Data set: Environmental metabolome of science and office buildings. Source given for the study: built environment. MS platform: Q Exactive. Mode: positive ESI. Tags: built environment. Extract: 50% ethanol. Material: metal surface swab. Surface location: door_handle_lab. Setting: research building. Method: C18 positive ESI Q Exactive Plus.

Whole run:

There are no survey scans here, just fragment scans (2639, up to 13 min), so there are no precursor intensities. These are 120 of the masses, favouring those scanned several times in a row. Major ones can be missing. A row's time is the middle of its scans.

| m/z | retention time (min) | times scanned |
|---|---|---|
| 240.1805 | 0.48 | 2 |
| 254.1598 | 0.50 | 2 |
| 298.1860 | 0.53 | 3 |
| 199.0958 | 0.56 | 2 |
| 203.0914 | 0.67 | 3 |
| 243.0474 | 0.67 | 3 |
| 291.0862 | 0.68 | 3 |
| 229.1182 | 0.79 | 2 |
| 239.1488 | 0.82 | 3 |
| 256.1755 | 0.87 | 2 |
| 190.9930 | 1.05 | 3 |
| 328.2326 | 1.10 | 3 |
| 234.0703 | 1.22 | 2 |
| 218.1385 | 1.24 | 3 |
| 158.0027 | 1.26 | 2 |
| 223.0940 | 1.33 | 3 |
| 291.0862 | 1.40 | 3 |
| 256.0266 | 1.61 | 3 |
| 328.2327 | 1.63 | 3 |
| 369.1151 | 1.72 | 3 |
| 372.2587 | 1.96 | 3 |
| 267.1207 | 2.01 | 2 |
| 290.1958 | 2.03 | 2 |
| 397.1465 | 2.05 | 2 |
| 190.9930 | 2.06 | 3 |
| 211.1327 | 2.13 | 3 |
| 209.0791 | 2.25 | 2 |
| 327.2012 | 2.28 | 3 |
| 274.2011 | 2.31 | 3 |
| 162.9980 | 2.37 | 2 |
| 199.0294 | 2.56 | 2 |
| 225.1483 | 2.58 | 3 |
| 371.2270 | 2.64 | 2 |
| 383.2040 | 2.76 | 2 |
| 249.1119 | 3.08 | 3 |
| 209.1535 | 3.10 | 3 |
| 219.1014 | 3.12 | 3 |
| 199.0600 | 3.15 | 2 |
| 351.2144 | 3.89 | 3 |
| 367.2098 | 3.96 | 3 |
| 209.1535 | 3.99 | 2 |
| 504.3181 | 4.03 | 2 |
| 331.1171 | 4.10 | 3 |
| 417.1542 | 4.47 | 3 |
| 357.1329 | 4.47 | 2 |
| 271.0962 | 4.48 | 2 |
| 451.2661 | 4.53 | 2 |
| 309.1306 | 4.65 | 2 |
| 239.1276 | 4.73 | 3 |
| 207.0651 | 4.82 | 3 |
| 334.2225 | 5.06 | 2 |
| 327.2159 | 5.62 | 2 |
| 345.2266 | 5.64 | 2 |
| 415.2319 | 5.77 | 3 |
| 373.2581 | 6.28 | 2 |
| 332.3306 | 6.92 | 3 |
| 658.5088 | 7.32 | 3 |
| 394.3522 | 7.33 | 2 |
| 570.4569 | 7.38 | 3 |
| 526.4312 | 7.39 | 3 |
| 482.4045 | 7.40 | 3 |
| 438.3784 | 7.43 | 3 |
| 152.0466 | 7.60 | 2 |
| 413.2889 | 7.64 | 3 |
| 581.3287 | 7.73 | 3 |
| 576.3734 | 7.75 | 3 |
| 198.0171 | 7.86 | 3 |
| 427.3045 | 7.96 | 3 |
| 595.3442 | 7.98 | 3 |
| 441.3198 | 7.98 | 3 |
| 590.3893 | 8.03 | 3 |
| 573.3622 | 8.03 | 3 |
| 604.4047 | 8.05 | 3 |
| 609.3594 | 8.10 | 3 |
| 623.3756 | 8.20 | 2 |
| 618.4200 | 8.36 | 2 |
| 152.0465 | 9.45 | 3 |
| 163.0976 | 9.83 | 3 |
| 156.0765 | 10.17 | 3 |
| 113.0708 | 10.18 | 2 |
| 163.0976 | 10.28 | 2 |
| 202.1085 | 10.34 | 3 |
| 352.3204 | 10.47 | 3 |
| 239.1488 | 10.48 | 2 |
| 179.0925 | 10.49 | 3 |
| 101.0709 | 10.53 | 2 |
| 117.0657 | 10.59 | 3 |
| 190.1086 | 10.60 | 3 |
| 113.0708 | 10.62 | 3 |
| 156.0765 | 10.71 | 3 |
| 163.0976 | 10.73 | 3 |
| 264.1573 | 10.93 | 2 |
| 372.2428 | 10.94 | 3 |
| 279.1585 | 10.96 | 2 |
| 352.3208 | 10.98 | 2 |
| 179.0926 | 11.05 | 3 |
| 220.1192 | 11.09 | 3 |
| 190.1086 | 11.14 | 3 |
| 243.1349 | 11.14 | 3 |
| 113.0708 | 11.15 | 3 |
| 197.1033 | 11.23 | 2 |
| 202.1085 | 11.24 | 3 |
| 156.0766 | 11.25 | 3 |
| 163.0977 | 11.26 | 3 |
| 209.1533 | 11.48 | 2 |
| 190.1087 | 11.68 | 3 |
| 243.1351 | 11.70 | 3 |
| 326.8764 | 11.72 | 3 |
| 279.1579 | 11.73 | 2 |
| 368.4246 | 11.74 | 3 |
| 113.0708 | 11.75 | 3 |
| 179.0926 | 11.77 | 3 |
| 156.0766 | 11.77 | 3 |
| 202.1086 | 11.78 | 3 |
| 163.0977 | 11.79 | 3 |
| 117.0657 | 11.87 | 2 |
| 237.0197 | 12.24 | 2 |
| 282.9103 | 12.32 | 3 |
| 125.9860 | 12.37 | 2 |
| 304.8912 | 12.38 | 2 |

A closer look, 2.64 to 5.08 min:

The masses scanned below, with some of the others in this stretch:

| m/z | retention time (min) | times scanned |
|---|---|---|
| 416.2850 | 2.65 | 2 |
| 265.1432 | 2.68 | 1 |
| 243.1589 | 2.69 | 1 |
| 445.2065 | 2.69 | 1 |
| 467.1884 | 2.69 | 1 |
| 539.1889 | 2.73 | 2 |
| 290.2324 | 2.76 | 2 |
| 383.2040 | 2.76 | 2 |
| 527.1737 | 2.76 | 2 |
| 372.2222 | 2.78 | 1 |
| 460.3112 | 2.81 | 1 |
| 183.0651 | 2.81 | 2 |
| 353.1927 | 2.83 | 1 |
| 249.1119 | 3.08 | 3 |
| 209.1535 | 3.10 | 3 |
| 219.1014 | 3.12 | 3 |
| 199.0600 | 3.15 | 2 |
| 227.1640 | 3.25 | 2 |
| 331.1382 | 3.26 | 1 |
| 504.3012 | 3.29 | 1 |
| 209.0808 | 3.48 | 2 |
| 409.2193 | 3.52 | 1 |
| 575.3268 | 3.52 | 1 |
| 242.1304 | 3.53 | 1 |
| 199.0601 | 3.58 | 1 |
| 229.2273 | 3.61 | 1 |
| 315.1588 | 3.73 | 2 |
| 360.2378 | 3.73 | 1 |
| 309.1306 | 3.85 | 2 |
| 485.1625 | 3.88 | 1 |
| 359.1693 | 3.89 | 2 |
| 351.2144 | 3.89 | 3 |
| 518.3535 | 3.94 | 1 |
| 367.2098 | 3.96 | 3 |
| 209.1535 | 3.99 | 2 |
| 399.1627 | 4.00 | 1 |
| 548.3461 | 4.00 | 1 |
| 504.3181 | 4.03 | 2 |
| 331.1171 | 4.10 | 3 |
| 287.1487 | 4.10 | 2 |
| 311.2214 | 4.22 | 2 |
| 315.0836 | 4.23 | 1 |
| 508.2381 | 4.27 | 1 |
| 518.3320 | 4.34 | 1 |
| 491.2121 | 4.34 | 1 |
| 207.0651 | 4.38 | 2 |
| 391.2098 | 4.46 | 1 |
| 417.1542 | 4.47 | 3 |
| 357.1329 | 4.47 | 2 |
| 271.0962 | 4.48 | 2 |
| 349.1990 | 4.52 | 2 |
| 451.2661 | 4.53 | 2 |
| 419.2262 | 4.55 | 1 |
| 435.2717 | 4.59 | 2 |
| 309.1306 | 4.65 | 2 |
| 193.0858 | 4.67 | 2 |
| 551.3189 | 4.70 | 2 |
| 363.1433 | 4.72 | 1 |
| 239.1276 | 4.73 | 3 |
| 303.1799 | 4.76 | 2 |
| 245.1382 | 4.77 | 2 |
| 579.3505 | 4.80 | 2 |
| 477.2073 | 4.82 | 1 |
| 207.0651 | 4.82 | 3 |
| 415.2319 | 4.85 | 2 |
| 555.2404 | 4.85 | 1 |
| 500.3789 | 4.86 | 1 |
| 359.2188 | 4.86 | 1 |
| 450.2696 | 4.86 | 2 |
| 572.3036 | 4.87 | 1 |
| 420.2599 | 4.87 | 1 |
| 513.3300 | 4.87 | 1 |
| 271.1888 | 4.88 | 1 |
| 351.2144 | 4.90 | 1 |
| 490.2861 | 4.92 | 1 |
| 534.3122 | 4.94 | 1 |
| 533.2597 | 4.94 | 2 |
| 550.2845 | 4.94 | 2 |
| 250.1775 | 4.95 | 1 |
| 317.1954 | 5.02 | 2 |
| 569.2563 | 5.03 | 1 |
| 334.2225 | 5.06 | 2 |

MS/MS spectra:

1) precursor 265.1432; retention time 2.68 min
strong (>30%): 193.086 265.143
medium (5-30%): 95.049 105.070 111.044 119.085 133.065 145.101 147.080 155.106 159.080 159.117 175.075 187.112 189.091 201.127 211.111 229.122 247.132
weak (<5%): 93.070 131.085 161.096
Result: Ion formula C15H21O4+; adduct and structure open.
Peaks:
265.143 = precursor
247.132 = C15H19O3+ loss of H2O
229.122 = C15H17O2+ loss of 2 H2O
211.111 = C15H15O+ loss of 3 H2O
201.127 = C14H17O+ loss of CH2O2 + H2O
193.086 = C11H13O3+ loss of C4H8O
189.091 = C12H13O2+ loss of C3H8O2
187.112 = C13H15O+ loss of C2H6O3
175.075 = C11H11O2+ loss of C4H10O2
161.096 = C11H13O+
159.117 = C12H15+
159.080 = C11H11O+
155.106 = C9H15O2+
147.080 = C10H11O+
145.101 = C11H13+
133.065 = C9H9O+
131.085 = C10H11+
119.085 = C9H11+
111.044 = C6H7O2+
105.070 = C8H9+
95.049 = C6H7O+
93.070 = C7H9+

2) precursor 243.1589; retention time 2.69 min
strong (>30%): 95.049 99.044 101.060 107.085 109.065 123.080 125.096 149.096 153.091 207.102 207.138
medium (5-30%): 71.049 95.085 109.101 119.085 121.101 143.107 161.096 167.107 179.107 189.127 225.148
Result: Ion C13H23O4+, likely [M+H]+ of C13H22O4; structure open.
Peaks:
225.148 = C13H21O3+ loss of H2O
207.138 = C13H19O2+ loss of 2 H2O
189.127 = C13H17O+ loss of 3 H2O
179.107 = C11H15O2+
167.107 = C10H15O2+ loss of C3H8O2
161.096 = C11H13O+
153.091 = C9H13O2+ loss of C4H10O2
149.096 = C10H13O+
143.107 = C8H15O2+
125.096 = C8H13O+
123.080 = C8H11O+
121.101 = C9H13+
119.085 = C9H11+
109.101 = C8H13+
109.065 = C7H9O+
107.085 = C8H11+
101.060 = C5H9O2+
99.044 = C5H7O2+
95.085 = C7H11+
95.049 = C6H7O+
71.049 = C4H7O+

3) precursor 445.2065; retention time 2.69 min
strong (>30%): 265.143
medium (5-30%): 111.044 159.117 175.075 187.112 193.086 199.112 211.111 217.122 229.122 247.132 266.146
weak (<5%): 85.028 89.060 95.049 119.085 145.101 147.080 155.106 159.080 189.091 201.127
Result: Level 2: C21H32O10 | [M+H]+ | CC(C=CC1(O)C2(C)COC1(C)CC(OC1OC(CO)C(O)C(O)C1O)C2)=CC(=O)O Stereochemistry is not determined.
Peaks:
265.143 = C15H21O4+
247.132 = C15H19O3+
229.122 = C15H17O2+
217.122 = C14H17O2+
211.111 = C15H15O+
201.127 = C14H17O+
199.112 = C14H15O+
193.086 = C11H13O3+
189.091 = C12H13O2+
187.112 = C13H15O+
175.075 = C11H11O2+
159.117 = C12H15+
159.080 = C11H11O+
147.080 = C10H11O+
145.101 = C11H13+
119.085 = C9H11+
111.044 = C6H7O2+
95.049 = C6H7O+
85.028 = C4H5O2+

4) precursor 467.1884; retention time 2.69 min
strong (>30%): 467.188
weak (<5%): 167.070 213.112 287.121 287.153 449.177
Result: Appears at about the same time as scan 3, and the two masses fit one molecule, C21H32O10, as [M+H]+ there and [M+Na]+ here. That would make the ion C21H32NaO10+.
Peaks:
467.188 = precursor
449.177 = C21H30NaO9+ loss of H2O
213.112 = C11H17O4+
167.070 = C9H11O3+

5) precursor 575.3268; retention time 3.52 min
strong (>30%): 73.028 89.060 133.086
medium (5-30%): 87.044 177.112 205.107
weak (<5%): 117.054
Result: Ion formula C25H51O14+; adduct and structure open.
Peaks:
205.107 = C9H17O5+
177.112 = C8H17O4+
133.086 = C6H13O3+
89.060 = C4H9O2+
87.044 = C4H7O2+
73.028 = C3H5O2+

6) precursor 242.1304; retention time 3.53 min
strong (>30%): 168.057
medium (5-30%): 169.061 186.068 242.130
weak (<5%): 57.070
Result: Best structure, with high confidence: threo-Dihydrobupropion, CC(NC(C)(C)C)C(O)c1cccc(Cl)c1 (C13H20ClNO, [M+H]+).
Peaks:
242.130 = precursor
186.068 = C9H13ClNO+ (piece *NC(C)C(O)c1cccc(Cl)c1)
168.057 = C9H11ClN+ loss of C4H10O
57.070 = C4H9+ (piece *C(C)(C)C)
Chance of each structure for C13H20ClNO [M+H]+:
threo-Dihydrobupropion, CC(NC(C)(C)C)C(O)c1cccc(Cl)c1: 97%
something else: 3%

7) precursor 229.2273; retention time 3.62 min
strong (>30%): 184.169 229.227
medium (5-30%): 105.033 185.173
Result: [M+H]+ of C13H28N2O, probably N-[3-(dimethylamino)propyl]octanamide, CCCCCCCC(=O)NCCCN(C)C.
Peaks:
229.227 = precursor
184.169 = C11H22NO+ loss of C2H7N
Chance of each structure for C13H28N2O [M+H]+:
N-[3-(dimethylamino)propyl]octanamide, CCCCCCCC(=O)NCCCN(C)C: 72%
something else: 28%

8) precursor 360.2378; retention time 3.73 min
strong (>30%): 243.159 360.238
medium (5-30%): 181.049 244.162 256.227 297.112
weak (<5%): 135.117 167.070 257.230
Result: Best ion formula, uncertain: C18H34NO6+. This ion alone may not settle the call.
Peaks:
360.238 = precursor
256.227 = C15H30NO2+
243.159 = C13H23O4+
181.049 = C9H9O4+
135.117 = C10H15+

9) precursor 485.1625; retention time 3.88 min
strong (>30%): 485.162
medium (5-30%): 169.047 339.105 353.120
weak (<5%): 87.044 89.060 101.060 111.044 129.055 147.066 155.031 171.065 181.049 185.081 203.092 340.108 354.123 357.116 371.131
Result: Ion C20H30NaO12+, likely [M+Na]+ of C20H30O12; structure open.
Peaks:
485.162 = precursor
371.131 = C15H24NaO9+
353.120 = C15H22NaO8+
339.105 = C14H20NaO8+
203.092 = C9H15O5+
185.081 = C9H13O4+
169.047 = C6H10NaO4+
155.031 = C5H8NaO4+
129.055 = C6H9O3+
111.044 = C6H7O2+
101.060 = C5H9O2+
89.060 = C4H9O2+
87.044 = C4H7O2+

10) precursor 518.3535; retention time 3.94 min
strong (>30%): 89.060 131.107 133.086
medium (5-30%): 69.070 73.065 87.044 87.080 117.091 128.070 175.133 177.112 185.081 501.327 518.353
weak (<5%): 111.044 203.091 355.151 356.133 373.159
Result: Ion formula C23H52NO11+; adduct and structure open.
Peaks:
518.353 = precursor
501.327 = C23H49O11+ loss of NH3
185.081 = C9H13O4+
177.112 = C8H17O4+
175.133 = C9H19O3+
133.086 = C6H13O3+
131.107 = C7H15O2+
117.091 = C6H13O2+
111.044 = C6H7O2+
89.060 = C4H9O2+
87.080 = C5H11O+
87.044 = C4H7O2+
73.065 = C4H9O+
69.070 = C5H9+

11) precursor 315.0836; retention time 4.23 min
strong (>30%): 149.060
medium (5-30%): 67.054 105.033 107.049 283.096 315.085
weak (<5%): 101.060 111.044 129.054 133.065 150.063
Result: Best ion formula, uncertain: C15H16NaO6+.
Peaks:
315.085 = precursor
149.060 = C9H9O2+
111.044 = C6H7O2+
107.049 = C7H7O+
105.033 = C7H5O+
101.060 = C5H9O2+
67.054 = C5H7+

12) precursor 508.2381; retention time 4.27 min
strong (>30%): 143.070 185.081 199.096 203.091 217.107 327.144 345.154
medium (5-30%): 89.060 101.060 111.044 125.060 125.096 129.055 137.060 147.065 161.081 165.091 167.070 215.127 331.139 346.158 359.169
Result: Ion C22H38NO12+, likely [M+NH4]+ of C22H34O12; structure open.
Peaks:
359.169 = C17H27O8+
345.154 = C16H25O8+
331.139 = C15H23O8+
327.144 = C16H23O7+
217.107 = C10H17O5+
215.127 = C11H19O4+
203.091 = C9H15O5+
199.096 = C10H15O4+
185.081 = C9H13O4+
167.070 = C9H11O3+
165.091 = C10H13O2+
161.081 = C7H13O4+
147.065 = C6H11O4+
143.070 = C7H11O3+
137.060 = C8H9O2+
129.055 = C6H9O3+
125.096 = C8H13O+
125.060 = C7H9O2+
111.044 = C6H7O2+
101.060 = C5H9O2+
89.060 = C4H9O2+

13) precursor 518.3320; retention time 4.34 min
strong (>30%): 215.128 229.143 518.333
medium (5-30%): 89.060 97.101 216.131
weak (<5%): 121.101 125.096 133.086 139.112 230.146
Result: Candidate ion formulas, none certain: C26H48NO9+ 0.77. Assuming C26H48NO9+: fragments: 229.143 C12H21O4+, 215.128 C11H19O4+, 125.096 C8H13O+, 97.101 C7H13+, 89.060 C4H9O2+.

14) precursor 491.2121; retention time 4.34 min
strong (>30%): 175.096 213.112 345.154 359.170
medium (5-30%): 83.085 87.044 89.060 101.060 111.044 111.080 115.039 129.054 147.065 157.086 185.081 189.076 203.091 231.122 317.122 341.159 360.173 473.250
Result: Comes out with scan 12, and together they fit one molecule, C22H34O12, as [M+NH4]+ there and [M+H]+ here. That would make the ion C22H35O12+.
Peaks:
359.170 = C17H27O8+
345.154 = C16H25O8+
341.159 = C17H25O7+
317.122 = C14H21O8+
231.122 = C11H19O5+
213.112 = C11H17O4+
203.091 = C9H15O5+
189.076 = C8H13O5+
185.081 = C9H13O4+
175.096 = C8H15O4+
157.086 = C8H13O3+
147.065 = C6H11O4+
129.054 = C6H9O3+
115.039 = C5H7O3+
111.080 = C7H11O+
111.044 = C6H7O2+
101.060 = C5H9O2+
89.060 = C4H9O2+
87.044 = C4H7O2+
83.085 = C6H11+

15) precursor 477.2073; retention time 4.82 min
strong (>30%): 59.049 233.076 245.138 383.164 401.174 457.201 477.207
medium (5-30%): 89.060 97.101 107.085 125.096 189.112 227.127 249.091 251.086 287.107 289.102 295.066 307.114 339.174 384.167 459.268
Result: Losses from the precursor: HF to 457.201. Small ions: 125.096 C8H13O+, 107.085 C8H11+, 97.101 C7H13+, 89.060 C4H9O2+, 59.049 C3H7O+.

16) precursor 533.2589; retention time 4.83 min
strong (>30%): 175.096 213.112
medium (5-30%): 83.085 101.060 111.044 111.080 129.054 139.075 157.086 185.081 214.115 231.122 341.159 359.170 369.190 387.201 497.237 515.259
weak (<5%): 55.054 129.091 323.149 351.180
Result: Best ion formula, uncertain: C25H41O12+.
Peaks:
497.237 = C25H37O10+ loss of 2 H2O
387.201 = C19H31O8+
369.190 = C19H29O7+
359.170 = C17H27O8+
351.180 = C19H27O6+
341.159 = C17H25O7+
231.122 = C11H19O5+
213.112 = C11H17O4+
185.081 = C9H13O4+
175.096 = C8H15O4+
157.086 = C8H13O3+
139.075 = C8H11O2+
129.091 = C7H13O2+
129.054 = C6H9O3+
111.080 = C7H11O+
111.044 = C6H7O2+
101.060 = C5H9O2+
83.085 = C6H11+
55.054 = C4H7+

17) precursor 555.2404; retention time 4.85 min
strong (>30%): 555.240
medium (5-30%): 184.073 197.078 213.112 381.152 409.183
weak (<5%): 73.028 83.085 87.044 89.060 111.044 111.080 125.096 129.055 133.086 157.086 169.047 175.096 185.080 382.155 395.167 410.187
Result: Candidate ion formulas, none certain: C25H40NaO12+ 0.30. Losses from the precursor: C6H10O4 to 409.183. Small ions: 157.086 C8H13O3+, 133.086 C6H13O3+, 111.080 C7H11O+, 111.044 C6H7O2+, 89.060 C4H9O2+, 83.085 C6H11+.

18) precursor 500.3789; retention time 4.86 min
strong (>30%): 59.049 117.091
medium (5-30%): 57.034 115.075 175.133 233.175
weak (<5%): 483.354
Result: [M+NH4]+ of C24H50O9, probably PPG (8), CC(O)COC(C)COC(C)COC(C)COC(C)COC(C)COC(C)COC(C)CO. Class: Organooxygen compounds.
Peaks:
233.175 = C12H25O4+
175.133 = C9H19O3+
117.091 = C6H13O2+
115.075 = C6H11O2+
59.049 = C3H7O+
57.034 = C3H5O+
Chance of each structure for C24H50O9 [M+NH4]+:
PPG (8), CC(O)COC(C)COC(C)COC(C)COC(C)COC(C)COC(C)COC(C)CO: 72%
CC(O)COC(C)COC(C)COC(C)COCC(C)OCC(C)OCC(C)OCC(C)O: 6%
something else: 22%

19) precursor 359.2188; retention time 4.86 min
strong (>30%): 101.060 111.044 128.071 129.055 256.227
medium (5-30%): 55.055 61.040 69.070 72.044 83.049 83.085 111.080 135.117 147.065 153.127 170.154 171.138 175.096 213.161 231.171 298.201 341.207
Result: Losses from the precursor: H2O to 341.207, C6H10O4 to 213.161. Small ions: 171.138 C10H19O2+, 170.154 C10H20NO+, 153.127 C10H17O+, 147.065 C6H11O4+, 135.117 C10H15+, 129.055 C6H9O3+, 128.071 C6H10NO2+, 111.080 C7H11O+, 111.044 C6H7O2+, 101.060 C5H9O2+, 83.085 C6H11+, 83.049 C5H7O+, 72.044 C3H6NO+, 69.070 C5H9+, 55.055 C4H7+.

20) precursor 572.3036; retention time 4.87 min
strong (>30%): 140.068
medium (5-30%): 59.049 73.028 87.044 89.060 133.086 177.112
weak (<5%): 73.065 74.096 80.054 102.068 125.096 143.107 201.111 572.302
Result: Candidate ion formulas, none certain: C26H47NNaO11+ 0.11. Small ions: 133.086 C6H13O3+, 89.060 C4H9O2+, 87.044 C4H7O2+, 73.028 C3H5O2+, 59.049 C3H7O+. Possible markers: 89.060 (polyethylene glycol unit).

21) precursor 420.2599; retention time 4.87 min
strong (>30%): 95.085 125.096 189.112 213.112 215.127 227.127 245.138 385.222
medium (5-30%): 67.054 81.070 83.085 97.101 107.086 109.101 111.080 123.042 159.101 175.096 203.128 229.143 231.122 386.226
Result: Best ion formula, uncertain: C20H38NO8+.
Peaks:
385.222 = C20H33O7+ loss of H2O + NH3
245.138 = C12H21O5+
231.122 = C11H19O5+
229.143 = C12H21O4+
227.127 = C12H19O4+
215.127 = C11H19O4+
213.112 = C11H17O4+
203.128 = C10H19O4+
189.112 = C9H17O4+
175.096 = C8H15O4+
159.101 = C8H15O3+
125.096 = C8H13O+
111.080 = C7H11O+
109.101 = C8H13+
107.086 = C8H11+
97.101 = C7H13+
95.085 = C7H11+
83.085 = C6H11+
81.070 = C6H9+
67.054 = C5H7+

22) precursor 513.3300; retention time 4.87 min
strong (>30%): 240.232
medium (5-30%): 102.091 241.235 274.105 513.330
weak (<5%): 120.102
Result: Candidate ion formulas, none certain: C28H46N2NaO5+ 0.11. Small ions: 102.091 C5H12NO+.

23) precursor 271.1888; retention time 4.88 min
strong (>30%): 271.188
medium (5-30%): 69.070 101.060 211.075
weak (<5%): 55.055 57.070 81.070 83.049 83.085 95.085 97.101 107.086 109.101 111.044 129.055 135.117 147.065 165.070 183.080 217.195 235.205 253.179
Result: Losses from the precursor: H2O to 253.179. Small ions: 147.065 C6H11O4+, 135.117 C10H15+, 129.055 C6H9O3+, 111.044 C6H7O2+, 109.101 C8H13+, 107.086 C8H11+, 101.060 C5H9O2+, 97.101 C7H13+, 95.085 C7H11+, 83.085 C6H11+, 83.049 C5H7O+, 81.070 C6H9+, 69.070 C5H9+, 57.070 C4H9+, 55.055 C4H7+.

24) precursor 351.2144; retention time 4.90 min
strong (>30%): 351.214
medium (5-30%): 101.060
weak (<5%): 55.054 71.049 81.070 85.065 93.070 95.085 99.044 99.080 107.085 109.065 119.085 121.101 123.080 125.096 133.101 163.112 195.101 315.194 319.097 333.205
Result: Ion C18H32NaO5+, likely [M+Na]+ of C18H32O5; structure open. This ion alone may not settle the call.
Peaks:
351.214 = precursor
195.101 = C11H15O3+
163.112 = C11H15O+
133.101 = C10H13+
125.096 = C8H13O+
123.080 = C8H11O+
121.101 = C9H13+
119.085 = C9H11+
109.065 = C7H9O+
107.085 = C8H11+
101.060 = C5H9O2+
99.080 = C6H11O+
99.044 = C5H7O2+
95.085 = C7H11+
93.070 = C7H9+
85.065 = C5H9O+
81.070 = C6H9+
71.049 = C4H7O+
55.054 = C4H7+

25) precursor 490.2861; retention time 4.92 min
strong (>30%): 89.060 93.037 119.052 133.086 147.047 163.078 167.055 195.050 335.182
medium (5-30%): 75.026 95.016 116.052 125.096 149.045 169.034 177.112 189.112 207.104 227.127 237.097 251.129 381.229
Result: Best ion formula, uncertain: C20H44NO12+. This spectrum alone may not be enough to confirm it.
Peaks:
237.097 = C9H17O7+
227.127 = C12H19O4+
207.104 = C15H13N+•
195.050 = C6H11O7+
189.112 = C9H17O4+
177.112 = C8H17O4+
169.034 = C4H9O7+
167.055 = C5H11O6+
149.045 = C5H9O5+
133.086 = C6H13O3+
125.096 = C8H13O+
89.060 = C4H9O2+

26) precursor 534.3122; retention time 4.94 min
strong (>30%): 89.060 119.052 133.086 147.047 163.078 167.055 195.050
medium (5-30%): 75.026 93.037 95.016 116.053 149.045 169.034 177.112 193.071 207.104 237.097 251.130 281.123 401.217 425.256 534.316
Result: Small ions: 149.045 C5H9O5+, 133.086 C6H13O3+, 89.060 C4H9O2+. Possible markers: 133.086 (polyethylene glycol unit), 89.060 (polyethylene glycol unit).

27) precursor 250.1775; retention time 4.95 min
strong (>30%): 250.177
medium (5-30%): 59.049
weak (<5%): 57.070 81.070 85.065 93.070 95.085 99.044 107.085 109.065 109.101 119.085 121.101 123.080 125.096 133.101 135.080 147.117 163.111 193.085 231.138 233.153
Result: [M+Na]+ of C13H25NO2; a weak lead is 13-aminotridec-8-enoic acid, NCCCCC=CCCCCCCC(=O)O or something close to it. Class: Fatty Acyls. This ion alone may not settle the call.
Peaks:
250.177 = precursor
163.111 = C11H15O+
147.117 = C11H15+
135.080 = C9H11O+
133.101 = C10H13+
125.096 = C8H13O+
123.080 = C8H11O+
121.101 = C9H13+
119.085 = C9H11+
109.101 = C8H13+
109.065 = C7H9O+
107.085 = C8H11+
99.044 = C5H7O2+
95.085 = C7H11+
93.070 = C7H9+
85.065 = C5H9O+
81.070 = C6H9+
59.049 = C3H7O+
57.070 = C4H9+

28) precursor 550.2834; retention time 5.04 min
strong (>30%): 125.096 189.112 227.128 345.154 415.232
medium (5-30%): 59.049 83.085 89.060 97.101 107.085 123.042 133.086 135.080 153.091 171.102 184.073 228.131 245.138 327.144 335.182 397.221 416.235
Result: Small ions: 171.102 C9H15O3+, 153.091 C9H13O2+, 135.080 C9H11O+, 133.086 C6H13O3+, 125.096 C8H13O+, 107.085 C8H11+, 97.101 C7H13+, 89.060 C4H9O2+, 83.085 C6H11+, 59.049 C3H7O+.

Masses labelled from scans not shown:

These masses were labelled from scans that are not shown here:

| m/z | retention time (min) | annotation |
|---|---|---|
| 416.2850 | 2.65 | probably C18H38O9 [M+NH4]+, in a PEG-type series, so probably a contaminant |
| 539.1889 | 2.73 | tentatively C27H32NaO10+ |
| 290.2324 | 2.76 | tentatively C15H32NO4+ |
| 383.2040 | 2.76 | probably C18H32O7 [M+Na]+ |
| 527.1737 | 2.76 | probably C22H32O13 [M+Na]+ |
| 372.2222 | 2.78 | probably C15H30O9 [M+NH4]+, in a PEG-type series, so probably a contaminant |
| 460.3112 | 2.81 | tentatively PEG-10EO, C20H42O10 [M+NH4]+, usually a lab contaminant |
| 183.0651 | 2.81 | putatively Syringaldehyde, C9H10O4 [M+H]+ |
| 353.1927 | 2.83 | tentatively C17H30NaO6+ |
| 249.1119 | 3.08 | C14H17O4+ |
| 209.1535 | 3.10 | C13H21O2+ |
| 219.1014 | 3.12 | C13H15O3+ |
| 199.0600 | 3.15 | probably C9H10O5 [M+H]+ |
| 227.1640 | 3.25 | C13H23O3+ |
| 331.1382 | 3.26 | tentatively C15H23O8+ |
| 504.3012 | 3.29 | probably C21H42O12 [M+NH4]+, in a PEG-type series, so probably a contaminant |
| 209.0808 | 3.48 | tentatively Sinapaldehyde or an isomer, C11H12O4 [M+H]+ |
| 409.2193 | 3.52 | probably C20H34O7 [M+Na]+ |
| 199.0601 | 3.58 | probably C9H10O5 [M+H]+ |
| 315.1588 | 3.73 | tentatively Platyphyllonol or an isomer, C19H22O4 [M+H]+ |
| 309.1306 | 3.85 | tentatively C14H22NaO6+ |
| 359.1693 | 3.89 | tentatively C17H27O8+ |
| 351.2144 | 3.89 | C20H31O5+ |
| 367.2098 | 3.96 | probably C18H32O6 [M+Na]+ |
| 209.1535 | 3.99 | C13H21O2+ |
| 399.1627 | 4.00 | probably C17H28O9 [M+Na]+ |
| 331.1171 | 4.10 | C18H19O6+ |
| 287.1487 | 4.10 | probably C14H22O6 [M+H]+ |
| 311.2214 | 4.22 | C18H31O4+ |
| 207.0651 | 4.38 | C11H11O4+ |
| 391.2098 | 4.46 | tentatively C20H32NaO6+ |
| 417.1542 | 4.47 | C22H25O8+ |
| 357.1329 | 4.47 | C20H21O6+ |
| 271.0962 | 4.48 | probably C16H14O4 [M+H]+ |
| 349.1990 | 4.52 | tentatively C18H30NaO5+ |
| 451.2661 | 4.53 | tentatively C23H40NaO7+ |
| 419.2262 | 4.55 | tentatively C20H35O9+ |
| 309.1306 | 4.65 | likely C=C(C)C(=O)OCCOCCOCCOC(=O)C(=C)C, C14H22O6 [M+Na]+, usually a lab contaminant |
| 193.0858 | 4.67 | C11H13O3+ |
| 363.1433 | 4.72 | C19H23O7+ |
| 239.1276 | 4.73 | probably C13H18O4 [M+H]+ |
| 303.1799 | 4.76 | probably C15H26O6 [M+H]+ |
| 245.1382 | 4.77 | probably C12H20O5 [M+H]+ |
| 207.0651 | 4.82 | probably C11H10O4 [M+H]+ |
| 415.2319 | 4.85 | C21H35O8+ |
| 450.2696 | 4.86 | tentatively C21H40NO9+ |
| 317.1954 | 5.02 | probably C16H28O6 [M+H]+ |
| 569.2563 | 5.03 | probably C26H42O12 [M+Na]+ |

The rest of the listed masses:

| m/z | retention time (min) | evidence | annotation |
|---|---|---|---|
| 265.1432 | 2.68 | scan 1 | C15H21O4+ |
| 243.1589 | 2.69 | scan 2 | probably C13H22O4 [M+H]+ |
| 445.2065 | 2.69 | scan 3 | putatively CC(C=CC1(O)C2(C)COC1(C)CC(OC1OC(CO)C(O)C(O)C1O)C2)=CC(=O)O or an isomer, C21H32O10 [M+H]+ |
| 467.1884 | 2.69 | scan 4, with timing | probably [M+Na]+ of the molecule that gives 445.2065 (C21H32O10) |
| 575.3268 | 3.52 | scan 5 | C25H51O14+ |
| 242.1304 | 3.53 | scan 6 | threo-Dihydrobupropion, C13H20ClNO [M+H]+ |
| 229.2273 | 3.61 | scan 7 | likely N-[3-(dimethylamino)propyl]octanamide, C13H28N2O [M+H]+, usually a lab contaminant |
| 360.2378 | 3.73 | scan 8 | tentatively C18H34NO6+ |
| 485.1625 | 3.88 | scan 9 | probably C20H30O12 [M+Na]+ |
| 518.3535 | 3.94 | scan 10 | C23H52NO11+ |
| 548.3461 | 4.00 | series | probably an ethoxylated polymer, in a series 44.026 Da apart in neutral mass |
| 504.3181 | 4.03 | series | probably an ethoxylated polymer, in a series 44.026 Da apart in neutral mass |
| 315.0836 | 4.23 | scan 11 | tentatively C15H16NaO6+ |
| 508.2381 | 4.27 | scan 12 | probably C22H34O12 [M+NH4]+ |
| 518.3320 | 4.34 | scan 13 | no label |
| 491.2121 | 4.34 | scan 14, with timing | probably [M+H]+ of the molecule that gives 508.2381 (C22H34O12) |
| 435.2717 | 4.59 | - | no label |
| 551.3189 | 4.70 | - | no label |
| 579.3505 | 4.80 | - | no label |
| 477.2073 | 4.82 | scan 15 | no label |
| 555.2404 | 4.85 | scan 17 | no label |
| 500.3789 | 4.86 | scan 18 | likely PPG (8), C24H50O9 [M+NH4]+, usually a lab contaminant |
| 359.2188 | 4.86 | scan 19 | no label |
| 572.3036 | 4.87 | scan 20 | no label |
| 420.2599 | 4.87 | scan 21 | tentatively C20H38NO8+ |
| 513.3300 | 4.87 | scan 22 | no label |
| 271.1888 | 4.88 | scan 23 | no label |
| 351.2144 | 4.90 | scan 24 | probably C18H32O5 [M+Na]+ |
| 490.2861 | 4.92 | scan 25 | tentatively C20H44NO12+ |
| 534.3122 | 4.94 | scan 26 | no label |
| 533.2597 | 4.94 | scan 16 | tentatively C25H41O12+ |
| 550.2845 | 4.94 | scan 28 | no label |
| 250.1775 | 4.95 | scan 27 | tentatively 13-aminotridec-8-enoic acid or an isomer, C13H25NO2 [M+Na]+ |
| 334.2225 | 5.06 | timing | probably [M+NH4]+ of the molecule that gives 317.1954 (C16H28O6) |

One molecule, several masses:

- At 2.69 min, 2 masses probably come from one molecule, putatively CC(C=CC1(O)C2(C)COC1(C)CC(OC1OC(CO)C(O)C(O)C1O)C2)=CC(=O)O or an isomer (C21H32O10): 445.2065 [M+H]+ and 467.1884 [M+Na]+.
- At 4.27 min, 2 masses probably come from one molecule, C22H34O12: 508.2381 [M+NH4]+ and 491.2121 [M+H]+.
- At 5.02 min, 2 masses probably come from one molecule, C16H28O6: 317.1954 [M+H]+ and 334.2225 [M+NH4]+.